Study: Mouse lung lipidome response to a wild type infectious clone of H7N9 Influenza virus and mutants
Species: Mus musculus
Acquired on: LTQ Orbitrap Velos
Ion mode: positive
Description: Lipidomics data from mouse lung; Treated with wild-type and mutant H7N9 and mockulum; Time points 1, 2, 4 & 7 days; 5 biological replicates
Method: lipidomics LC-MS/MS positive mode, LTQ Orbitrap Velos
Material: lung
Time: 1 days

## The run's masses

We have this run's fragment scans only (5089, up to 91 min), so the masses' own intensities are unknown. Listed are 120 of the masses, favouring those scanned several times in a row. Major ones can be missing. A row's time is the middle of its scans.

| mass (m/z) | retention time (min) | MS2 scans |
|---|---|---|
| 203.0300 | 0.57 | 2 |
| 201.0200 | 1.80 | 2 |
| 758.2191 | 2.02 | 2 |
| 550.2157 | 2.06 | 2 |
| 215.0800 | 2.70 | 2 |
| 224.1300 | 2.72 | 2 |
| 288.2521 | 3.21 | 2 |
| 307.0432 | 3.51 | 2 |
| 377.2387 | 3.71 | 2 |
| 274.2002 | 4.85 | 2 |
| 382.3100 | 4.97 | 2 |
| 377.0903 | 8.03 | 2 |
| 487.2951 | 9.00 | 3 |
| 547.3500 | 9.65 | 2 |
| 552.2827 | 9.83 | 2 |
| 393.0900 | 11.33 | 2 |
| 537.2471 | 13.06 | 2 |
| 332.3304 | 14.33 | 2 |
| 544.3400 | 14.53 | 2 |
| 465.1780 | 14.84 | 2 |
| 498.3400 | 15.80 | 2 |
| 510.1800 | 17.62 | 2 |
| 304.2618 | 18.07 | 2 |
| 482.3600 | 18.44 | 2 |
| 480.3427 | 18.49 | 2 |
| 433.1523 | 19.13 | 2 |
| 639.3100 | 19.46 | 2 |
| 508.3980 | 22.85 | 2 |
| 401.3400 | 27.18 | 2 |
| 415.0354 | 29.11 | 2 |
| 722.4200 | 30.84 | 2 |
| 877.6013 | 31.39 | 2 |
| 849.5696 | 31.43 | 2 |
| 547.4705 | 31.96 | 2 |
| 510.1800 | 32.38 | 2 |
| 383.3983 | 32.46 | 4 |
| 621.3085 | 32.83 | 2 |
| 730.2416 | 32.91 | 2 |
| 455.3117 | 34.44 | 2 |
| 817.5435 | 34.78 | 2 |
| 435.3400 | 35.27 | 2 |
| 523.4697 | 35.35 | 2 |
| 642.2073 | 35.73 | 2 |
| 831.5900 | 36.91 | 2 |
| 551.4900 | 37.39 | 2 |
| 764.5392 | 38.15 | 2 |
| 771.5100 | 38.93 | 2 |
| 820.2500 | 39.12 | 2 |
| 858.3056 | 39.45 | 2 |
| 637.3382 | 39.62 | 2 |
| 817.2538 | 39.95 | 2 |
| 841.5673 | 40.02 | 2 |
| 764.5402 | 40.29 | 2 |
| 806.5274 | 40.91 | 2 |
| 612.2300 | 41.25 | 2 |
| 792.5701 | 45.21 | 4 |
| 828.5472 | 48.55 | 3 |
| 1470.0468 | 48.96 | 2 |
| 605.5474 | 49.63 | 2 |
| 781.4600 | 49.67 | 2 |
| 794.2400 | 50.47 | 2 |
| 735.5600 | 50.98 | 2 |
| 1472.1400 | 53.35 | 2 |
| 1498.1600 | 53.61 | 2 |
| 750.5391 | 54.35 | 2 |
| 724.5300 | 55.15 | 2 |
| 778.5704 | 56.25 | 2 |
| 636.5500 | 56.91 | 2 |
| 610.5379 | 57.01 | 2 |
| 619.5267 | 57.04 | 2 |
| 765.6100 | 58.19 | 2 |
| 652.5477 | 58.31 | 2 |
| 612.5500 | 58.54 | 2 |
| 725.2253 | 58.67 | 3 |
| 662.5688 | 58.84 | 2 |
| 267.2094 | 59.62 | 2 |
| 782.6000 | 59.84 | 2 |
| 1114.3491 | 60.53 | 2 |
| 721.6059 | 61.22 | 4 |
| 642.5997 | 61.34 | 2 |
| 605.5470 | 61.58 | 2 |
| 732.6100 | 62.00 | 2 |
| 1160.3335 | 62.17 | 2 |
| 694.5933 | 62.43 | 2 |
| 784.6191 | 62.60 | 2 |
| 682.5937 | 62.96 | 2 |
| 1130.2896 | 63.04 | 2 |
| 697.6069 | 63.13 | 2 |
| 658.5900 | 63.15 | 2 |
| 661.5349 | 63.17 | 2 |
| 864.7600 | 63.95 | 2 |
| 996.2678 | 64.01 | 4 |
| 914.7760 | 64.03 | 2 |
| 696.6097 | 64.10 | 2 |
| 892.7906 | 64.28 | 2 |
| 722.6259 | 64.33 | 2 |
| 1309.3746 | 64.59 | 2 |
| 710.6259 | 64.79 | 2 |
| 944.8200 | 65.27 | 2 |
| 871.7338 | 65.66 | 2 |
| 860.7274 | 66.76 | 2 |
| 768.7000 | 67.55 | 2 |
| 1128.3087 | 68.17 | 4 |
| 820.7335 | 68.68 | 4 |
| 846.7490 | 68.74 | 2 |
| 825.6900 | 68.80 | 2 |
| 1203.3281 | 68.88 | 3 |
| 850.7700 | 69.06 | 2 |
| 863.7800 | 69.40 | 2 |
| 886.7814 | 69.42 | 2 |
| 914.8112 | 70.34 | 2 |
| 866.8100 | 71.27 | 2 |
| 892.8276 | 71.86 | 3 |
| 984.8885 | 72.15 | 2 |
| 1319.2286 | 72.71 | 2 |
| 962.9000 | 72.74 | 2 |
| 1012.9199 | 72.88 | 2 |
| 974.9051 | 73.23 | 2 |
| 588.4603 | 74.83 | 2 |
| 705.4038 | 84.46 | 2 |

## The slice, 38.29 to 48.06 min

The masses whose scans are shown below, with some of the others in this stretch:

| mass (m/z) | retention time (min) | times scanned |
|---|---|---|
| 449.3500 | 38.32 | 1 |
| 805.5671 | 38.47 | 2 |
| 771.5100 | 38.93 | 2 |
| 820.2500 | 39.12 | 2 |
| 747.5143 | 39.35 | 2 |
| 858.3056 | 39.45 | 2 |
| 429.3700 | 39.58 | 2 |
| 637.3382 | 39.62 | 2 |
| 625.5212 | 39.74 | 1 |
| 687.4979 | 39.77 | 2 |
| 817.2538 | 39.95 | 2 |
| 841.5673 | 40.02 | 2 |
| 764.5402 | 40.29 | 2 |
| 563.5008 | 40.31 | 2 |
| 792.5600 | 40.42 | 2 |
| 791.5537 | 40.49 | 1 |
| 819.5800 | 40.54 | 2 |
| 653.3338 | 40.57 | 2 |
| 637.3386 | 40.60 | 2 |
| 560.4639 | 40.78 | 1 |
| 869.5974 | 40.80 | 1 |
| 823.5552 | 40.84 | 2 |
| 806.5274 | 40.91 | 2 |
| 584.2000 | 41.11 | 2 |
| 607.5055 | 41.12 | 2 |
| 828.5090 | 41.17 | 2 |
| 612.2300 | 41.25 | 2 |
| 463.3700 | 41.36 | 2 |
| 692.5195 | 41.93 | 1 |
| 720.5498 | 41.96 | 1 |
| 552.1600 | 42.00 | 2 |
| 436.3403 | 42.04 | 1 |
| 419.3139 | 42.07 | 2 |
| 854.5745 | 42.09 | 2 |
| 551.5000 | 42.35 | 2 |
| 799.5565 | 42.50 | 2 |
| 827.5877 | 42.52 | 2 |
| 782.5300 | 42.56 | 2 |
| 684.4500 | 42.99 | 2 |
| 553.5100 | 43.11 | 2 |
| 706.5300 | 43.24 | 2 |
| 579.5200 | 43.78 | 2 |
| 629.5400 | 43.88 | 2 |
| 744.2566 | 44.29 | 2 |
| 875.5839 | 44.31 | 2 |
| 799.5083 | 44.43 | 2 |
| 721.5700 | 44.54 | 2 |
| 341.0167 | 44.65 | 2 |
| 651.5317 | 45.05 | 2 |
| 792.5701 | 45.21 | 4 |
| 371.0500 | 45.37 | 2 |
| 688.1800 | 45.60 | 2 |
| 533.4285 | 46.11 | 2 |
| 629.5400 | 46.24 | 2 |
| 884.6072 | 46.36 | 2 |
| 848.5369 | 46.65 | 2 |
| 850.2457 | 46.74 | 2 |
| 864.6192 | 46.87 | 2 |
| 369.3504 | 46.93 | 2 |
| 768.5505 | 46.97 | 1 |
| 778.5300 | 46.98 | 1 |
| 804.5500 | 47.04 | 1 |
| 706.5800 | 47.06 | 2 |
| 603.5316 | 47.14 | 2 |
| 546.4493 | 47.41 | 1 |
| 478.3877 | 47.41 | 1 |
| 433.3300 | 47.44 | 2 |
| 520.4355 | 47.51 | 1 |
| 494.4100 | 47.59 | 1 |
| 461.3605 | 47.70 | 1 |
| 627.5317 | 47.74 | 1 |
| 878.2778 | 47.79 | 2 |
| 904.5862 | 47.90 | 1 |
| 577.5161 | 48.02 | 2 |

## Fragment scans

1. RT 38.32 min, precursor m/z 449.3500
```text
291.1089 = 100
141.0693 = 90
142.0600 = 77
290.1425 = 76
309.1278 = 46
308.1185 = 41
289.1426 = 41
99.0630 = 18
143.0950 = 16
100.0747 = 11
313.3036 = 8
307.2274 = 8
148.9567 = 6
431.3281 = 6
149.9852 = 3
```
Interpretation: Small ions: 142.0600 C5H8N3O2+, 141.0693 C11H9+.

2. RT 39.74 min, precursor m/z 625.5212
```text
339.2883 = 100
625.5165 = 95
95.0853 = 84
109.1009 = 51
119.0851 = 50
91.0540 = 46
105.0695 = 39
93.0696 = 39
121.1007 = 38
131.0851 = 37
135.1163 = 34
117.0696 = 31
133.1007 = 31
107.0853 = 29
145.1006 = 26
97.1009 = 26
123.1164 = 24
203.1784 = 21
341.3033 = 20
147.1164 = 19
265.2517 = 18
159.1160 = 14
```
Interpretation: Small ions: 159.1160 C12H15+, 147.1164 C11H15+, 145.1006 C11H13+, 135.1163 C10H15+, 133.1007 C10H13+, 131.0851 C10H11+, 123.1164 C9H15+, 121.1007 C9H13+, 119.0851 C9H11+, 117.0696 C9H9+, 109.1009 C8H13+, 107.0853 C8H11+, 105.0695 C8H9+, 97.1009 C7H13+, 95.0853 C7H11+, 93.0696 C7H9+, 91.0540 C7H7+. Often a marker: 91.0540 (benzyl or tropylium); isomers are possible.

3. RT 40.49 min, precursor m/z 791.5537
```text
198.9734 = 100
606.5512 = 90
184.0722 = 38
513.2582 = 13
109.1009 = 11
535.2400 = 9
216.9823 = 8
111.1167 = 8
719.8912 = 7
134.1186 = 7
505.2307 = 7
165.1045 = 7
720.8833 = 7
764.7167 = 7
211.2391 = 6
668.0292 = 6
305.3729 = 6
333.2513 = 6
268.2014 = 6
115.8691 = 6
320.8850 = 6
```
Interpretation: Small ions: 111.1167 C8H15+, 109.1009 C8H13+.

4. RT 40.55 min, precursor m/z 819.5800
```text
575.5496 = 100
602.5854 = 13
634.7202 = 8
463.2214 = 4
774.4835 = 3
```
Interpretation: Probably PS 37:2, C43H80NO10P, as [M+NH4]+. A better scan would help confirm this.
Peak formulas, by exact mass: m/z 602.5854 C40H76NO2+

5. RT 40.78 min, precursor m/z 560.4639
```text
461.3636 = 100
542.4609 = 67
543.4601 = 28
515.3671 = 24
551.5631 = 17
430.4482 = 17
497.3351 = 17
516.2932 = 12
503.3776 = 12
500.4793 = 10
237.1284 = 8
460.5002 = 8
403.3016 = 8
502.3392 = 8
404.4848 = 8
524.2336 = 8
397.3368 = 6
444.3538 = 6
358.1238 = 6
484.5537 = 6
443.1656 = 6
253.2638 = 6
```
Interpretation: Tentative composition C35H62NO4+.

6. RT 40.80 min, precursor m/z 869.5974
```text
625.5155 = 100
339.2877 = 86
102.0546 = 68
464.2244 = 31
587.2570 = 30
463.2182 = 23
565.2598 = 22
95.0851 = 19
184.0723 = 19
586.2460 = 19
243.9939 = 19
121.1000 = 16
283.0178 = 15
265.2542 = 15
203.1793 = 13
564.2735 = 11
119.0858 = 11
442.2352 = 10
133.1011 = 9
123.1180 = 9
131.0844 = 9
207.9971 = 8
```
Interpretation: Small ions: 133.1011 C10H13+, 131.0844 C10H11+, 119.0858 C9H11+, 102.0546 C4H8NO2+, 95.0851 C7H11+.

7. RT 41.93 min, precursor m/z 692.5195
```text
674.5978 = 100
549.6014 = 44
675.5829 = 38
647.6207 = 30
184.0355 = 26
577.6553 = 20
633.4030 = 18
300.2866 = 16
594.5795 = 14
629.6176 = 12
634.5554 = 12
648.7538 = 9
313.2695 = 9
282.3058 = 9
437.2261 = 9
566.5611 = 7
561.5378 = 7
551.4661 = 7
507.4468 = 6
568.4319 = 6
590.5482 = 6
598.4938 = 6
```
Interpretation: Tentative composition C37H75NO8P+. Much of the strong signal is not assigned to this ion.

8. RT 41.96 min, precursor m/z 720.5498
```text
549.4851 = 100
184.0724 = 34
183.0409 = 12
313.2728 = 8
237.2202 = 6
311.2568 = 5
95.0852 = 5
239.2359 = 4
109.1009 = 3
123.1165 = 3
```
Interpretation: Tentative composition C39H79NO8P+. Class: Glycerophospholipids.
Peak formulas, by exact mass: m/z 549.4851 C35H65O4+ | m/z 313.2728 C19H37O3+ | m/z 311.2568 C19H35O3+ | m/z 239.2359 C16H31O+ | m/z 237.2202 C16H29O+ | m/z 184.0724 C5H15NO4P+ | m/z 183.0409 C5H12O5P+ | m/z 95.0852 C7H11+

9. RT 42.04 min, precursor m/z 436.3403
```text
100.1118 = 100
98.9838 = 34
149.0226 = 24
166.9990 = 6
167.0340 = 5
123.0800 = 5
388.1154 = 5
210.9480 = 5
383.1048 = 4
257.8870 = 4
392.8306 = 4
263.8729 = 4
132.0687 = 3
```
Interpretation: Tentative composition C26H46NO4+. This ion alone may not settle the call.
Peak formulas, by exact mass: m/z 167.0340 C8H7O4+ | m/z 149.0226 C8H5O3+ | m/z 123.0800 C8H11O+

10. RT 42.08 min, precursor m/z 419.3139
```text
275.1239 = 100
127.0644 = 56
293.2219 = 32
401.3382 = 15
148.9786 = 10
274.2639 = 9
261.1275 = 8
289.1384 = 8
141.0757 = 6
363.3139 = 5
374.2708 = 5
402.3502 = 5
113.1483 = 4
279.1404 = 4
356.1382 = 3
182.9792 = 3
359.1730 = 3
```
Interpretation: Composition C26H43O4+; not identified further. A better scan would help confirm this. Much of the strong signal is not assigned to this ion.

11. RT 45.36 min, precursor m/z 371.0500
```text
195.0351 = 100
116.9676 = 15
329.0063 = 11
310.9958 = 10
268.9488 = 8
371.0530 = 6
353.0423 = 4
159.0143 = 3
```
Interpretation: Ranked ion formulas (unconfirmed): C15H16FN2O4S2+, score 0.36.

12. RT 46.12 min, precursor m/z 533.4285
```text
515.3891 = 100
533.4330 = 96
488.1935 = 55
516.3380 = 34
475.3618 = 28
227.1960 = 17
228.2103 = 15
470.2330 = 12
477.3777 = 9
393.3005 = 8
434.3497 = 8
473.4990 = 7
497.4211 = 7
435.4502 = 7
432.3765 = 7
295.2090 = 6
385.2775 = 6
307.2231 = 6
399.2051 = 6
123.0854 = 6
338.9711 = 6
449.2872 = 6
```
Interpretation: Tentative composition C32H57N2O4+. A better scan would help confirm this.

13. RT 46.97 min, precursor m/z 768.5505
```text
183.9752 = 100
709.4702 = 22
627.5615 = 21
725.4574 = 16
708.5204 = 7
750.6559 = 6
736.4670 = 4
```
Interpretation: Tentative composition C43H79NO8P+. A better scan would help confirm this.

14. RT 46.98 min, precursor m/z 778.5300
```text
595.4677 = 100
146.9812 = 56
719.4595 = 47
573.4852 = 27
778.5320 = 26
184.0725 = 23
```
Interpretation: Tentative composition C42H78NNaO8P+.
Peak formulas, by exact mass: m/z 778.5320 C42H78NNaO8P+ (precursor) | m/z 719.4595 C39H69NaO8P+ | m/z 146.9812 C2H5NaO4P+

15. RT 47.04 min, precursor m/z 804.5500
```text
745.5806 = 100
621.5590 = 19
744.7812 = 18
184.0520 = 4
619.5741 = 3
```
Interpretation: Tentative composition C46H79NO8P+.

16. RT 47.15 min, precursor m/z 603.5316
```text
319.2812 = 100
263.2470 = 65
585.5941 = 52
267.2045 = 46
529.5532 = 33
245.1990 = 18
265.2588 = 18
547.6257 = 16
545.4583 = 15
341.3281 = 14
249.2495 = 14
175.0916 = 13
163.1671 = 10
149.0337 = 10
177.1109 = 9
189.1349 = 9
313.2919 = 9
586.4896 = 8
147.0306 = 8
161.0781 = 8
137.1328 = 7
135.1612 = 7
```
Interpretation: Composition C39H71O4+; not identified further. A better scan would help confirm this.

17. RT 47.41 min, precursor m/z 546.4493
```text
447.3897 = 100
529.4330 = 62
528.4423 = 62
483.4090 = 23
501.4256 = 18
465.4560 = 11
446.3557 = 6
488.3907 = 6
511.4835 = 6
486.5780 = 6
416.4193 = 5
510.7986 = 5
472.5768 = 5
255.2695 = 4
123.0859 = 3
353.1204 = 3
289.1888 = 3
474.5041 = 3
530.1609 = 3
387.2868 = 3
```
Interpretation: Tentative composition C34H60NO4+.

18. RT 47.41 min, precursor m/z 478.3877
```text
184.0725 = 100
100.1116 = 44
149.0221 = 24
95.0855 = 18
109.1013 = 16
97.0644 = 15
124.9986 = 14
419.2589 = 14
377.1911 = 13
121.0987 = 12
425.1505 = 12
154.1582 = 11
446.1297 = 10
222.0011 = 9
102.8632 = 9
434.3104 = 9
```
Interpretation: Small ions: 154.1582 C10H20N+, 109.1013 C8H13+, 100.1116 C6H14N+, 97.0644 C6H9O+, 95.0855 C7H11+.

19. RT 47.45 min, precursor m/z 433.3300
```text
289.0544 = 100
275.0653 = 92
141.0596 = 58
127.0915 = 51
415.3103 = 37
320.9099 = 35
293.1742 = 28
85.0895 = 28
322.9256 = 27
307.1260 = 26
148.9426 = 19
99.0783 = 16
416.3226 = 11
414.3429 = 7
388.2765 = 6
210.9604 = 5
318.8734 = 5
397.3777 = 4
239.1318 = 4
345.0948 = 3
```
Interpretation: Tentative composition C27H45O4+. A better scan would help confirm this. Much of the strong signal is not assigned to this ion.

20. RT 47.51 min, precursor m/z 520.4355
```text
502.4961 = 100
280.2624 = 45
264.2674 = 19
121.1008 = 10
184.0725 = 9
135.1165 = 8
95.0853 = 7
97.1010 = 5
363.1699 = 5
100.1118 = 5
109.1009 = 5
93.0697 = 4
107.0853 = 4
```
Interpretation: Small ions: 135.1165 C10H15+, 121.1008 C9H13+, 97.1010 C7H13+, 95.0853 C7H11+.

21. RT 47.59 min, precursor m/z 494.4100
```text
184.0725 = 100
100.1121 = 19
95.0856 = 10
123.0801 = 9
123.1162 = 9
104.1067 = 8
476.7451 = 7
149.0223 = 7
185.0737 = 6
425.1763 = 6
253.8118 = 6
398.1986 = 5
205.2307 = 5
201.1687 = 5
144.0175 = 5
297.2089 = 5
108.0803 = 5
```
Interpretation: Small ions: 123.1162 C9H15+, 123.0801 C8H11O+, 104.1067 C5H14NO+, 100.1121 C6H14N+, 95.0856 C7H11+.

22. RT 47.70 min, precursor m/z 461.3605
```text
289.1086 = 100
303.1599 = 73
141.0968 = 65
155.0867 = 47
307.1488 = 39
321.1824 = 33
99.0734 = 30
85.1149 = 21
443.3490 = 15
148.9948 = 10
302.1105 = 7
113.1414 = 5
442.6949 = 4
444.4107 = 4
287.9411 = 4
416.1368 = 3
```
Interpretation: Tentative composition C29H49O4+. A better scan would help confirm this. Much of the strong signal is not assigned to this ion.

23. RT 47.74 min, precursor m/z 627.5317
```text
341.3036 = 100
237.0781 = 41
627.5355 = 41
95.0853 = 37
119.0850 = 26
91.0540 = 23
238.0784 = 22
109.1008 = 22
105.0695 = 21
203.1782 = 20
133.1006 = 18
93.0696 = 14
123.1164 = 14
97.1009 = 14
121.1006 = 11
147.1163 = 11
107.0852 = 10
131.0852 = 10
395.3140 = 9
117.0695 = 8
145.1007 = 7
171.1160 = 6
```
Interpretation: Tentative composition C41H71O4+.
Peak formulas, by exact mass: m/z 627.5355 C41H71O4+ (precursor) | m/z 395.3140 C24H43O4+ | m/z 341.3036 C21H41O3+ | m/z 203.1782 C15H23+ | m/z 171.1160 C13H15+ | m/z 147.1163 C11H15+ | m/z 145.1007 C11H13+ | m/z 133.1006 C10H13+ | m/z 131.0852 C10H11+ | m/z 123.1164 C9H15+ | m/z 121.1006 C9H13+ | m/z 119.0850 C9H11+ | m/z 117.0695 C9H9+ | m/z 109.1008 C8H13+ | m/z 107.0852 C8H11+ | m/z 105.0695 C8H9+ | m/z 97.1009 C7H13+ | m/z 95.0853 C7H11+ | m/z 93.0696 C7H9+ | m/z 91.0540 C7H7+

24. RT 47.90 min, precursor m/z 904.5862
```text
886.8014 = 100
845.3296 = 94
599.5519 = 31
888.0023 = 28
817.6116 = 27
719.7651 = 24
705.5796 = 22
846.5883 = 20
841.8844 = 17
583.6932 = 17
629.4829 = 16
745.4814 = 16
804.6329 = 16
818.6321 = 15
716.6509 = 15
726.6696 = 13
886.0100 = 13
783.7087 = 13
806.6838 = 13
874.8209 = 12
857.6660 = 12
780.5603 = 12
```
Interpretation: Tentative composition C47H87NO13P+. Much of the strong signal is not assigned to this ion.

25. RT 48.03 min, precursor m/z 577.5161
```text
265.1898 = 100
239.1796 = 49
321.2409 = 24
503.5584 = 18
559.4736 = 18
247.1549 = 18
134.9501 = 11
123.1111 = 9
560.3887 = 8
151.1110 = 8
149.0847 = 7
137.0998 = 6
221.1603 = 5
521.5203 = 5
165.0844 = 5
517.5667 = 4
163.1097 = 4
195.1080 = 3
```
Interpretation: Composition C37H69O4+; not identified further. A better scan would help confirm this.

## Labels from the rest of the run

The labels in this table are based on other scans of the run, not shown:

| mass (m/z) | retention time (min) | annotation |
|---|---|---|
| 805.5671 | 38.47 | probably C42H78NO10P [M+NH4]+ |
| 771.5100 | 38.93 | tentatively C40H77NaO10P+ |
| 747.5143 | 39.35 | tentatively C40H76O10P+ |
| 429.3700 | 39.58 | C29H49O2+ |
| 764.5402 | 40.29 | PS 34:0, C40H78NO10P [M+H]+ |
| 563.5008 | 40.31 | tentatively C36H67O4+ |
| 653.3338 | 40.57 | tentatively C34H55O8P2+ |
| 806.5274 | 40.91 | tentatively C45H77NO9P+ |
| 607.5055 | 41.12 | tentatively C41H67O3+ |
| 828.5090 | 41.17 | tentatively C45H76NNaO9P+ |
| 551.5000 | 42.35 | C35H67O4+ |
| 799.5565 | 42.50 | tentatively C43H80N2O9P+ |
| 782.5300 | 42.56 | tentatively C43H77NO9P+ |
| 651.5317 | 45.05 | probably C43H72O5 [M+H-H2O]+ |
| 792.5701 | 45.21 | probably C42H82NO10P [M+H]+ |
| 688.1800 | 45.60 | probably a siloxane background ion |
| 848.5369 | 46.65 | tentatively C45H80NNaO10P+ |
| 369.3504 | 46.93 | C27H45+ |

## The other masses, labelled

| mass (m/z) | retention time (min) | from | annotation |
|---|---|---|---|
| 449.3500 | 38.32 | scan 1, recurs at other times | no label (perhaps background, or a peak's tail) |
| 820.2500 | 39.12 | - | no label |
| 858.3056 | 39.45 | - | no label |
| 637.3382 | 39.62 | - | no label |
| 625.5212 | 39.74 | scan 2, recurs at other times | no label (perhaps background, or a peak's tail) |
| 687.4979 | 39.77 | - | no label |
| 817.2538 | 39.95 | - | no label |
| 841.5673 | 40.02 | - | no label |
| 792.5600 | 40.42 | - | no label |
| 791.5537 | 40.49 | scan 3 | no label |
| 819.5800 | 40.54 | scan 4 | likely PS 37:2, C43H80NO10P [M+NH4]+ |
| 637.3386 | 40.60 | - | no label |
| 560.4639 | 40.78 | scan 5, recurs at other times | tentatively C35H62NO4+ (perhaps background, or a peak's tail) |
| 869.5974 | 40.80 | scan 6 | no label |
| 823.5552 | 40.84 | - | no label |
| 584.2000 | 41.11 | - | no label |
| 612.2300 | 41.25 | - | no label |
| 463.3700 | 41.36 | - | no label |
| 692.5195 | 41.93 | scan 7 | tentatively C37H75NO8P+ (the spectrum may be mixed) |
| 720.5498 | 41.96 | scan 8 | tentatively C39H79NO8P+ |
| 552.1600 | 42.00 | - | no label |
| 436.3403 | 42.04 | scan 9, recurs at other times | tentatively C26H46NO4+ (perhaps background, or a peak's tail) |
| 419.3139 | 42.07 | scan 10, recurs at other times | probably C26H43O4+ (the spectrum may be mixed) (perhaps background, or a peak's tail) |
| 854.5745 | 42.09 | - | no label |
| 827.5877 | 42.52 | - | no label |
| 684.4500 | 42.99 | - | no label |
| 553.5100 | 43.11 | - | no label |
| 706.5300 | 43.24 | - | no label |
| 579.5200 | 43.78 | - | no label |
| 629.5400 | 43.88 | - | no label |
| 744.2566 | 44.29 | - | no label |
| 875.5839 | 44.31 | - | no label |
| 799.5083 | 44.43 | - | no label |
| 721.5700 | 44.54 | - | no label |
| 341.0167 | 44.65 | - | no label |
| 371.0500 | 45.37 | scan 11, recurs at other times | no label (perhaps background, or a peak's tail) |
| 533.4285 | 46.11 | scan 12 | tentatively C32H57N2O4+ |
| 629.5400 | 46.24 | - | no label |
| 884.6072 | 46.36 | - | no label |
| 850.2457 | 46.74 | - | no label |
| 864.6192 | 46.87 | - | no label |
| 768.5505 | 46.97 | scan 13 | tentatively C43H79NO8P+ |
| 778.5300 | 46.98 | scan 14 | tentatively C42H78NNaO8P+ |
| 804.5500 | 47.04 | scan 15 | tentatively C46H79NO8P+ |
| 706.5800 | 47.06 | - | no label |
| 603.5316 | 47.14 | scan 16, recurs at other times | probably C39H71O4+ (perhaps background, or a peak's tail) |
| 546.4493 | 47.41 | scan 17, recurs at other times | tentatively C34H60NO4+ (perhaps background, or a peak's tail) |
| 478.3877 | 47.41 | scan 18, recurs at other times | no label (perhaps background, or a peak's tail) |
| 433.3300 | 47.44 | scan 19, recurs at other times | tentatively C27H45O4+ (the spectrum may be mixed) (perhaps background, or a peak's tail) |
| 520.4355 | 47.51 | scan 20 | no label |
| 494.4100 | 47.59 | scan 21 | no label |
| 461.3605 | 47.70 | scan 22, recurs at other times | tentatively C29H49O4+ (the spectrum may be mixed) (perhaps background, or a peak's tail) |
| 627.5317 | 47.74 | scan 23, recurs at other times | tentatively C41H71O4+ (perhaps background, or a peak's tail) |
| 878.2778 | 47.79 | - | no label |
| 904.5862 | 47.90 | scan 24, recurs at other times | tentatively C47H87NO13P+ (the spectrum may be mixed) (perhaps background, or a peak's tail) |
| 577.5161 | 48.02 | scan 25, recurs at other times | probably C37H69O4+ (perhaps background, or a peak's tail) |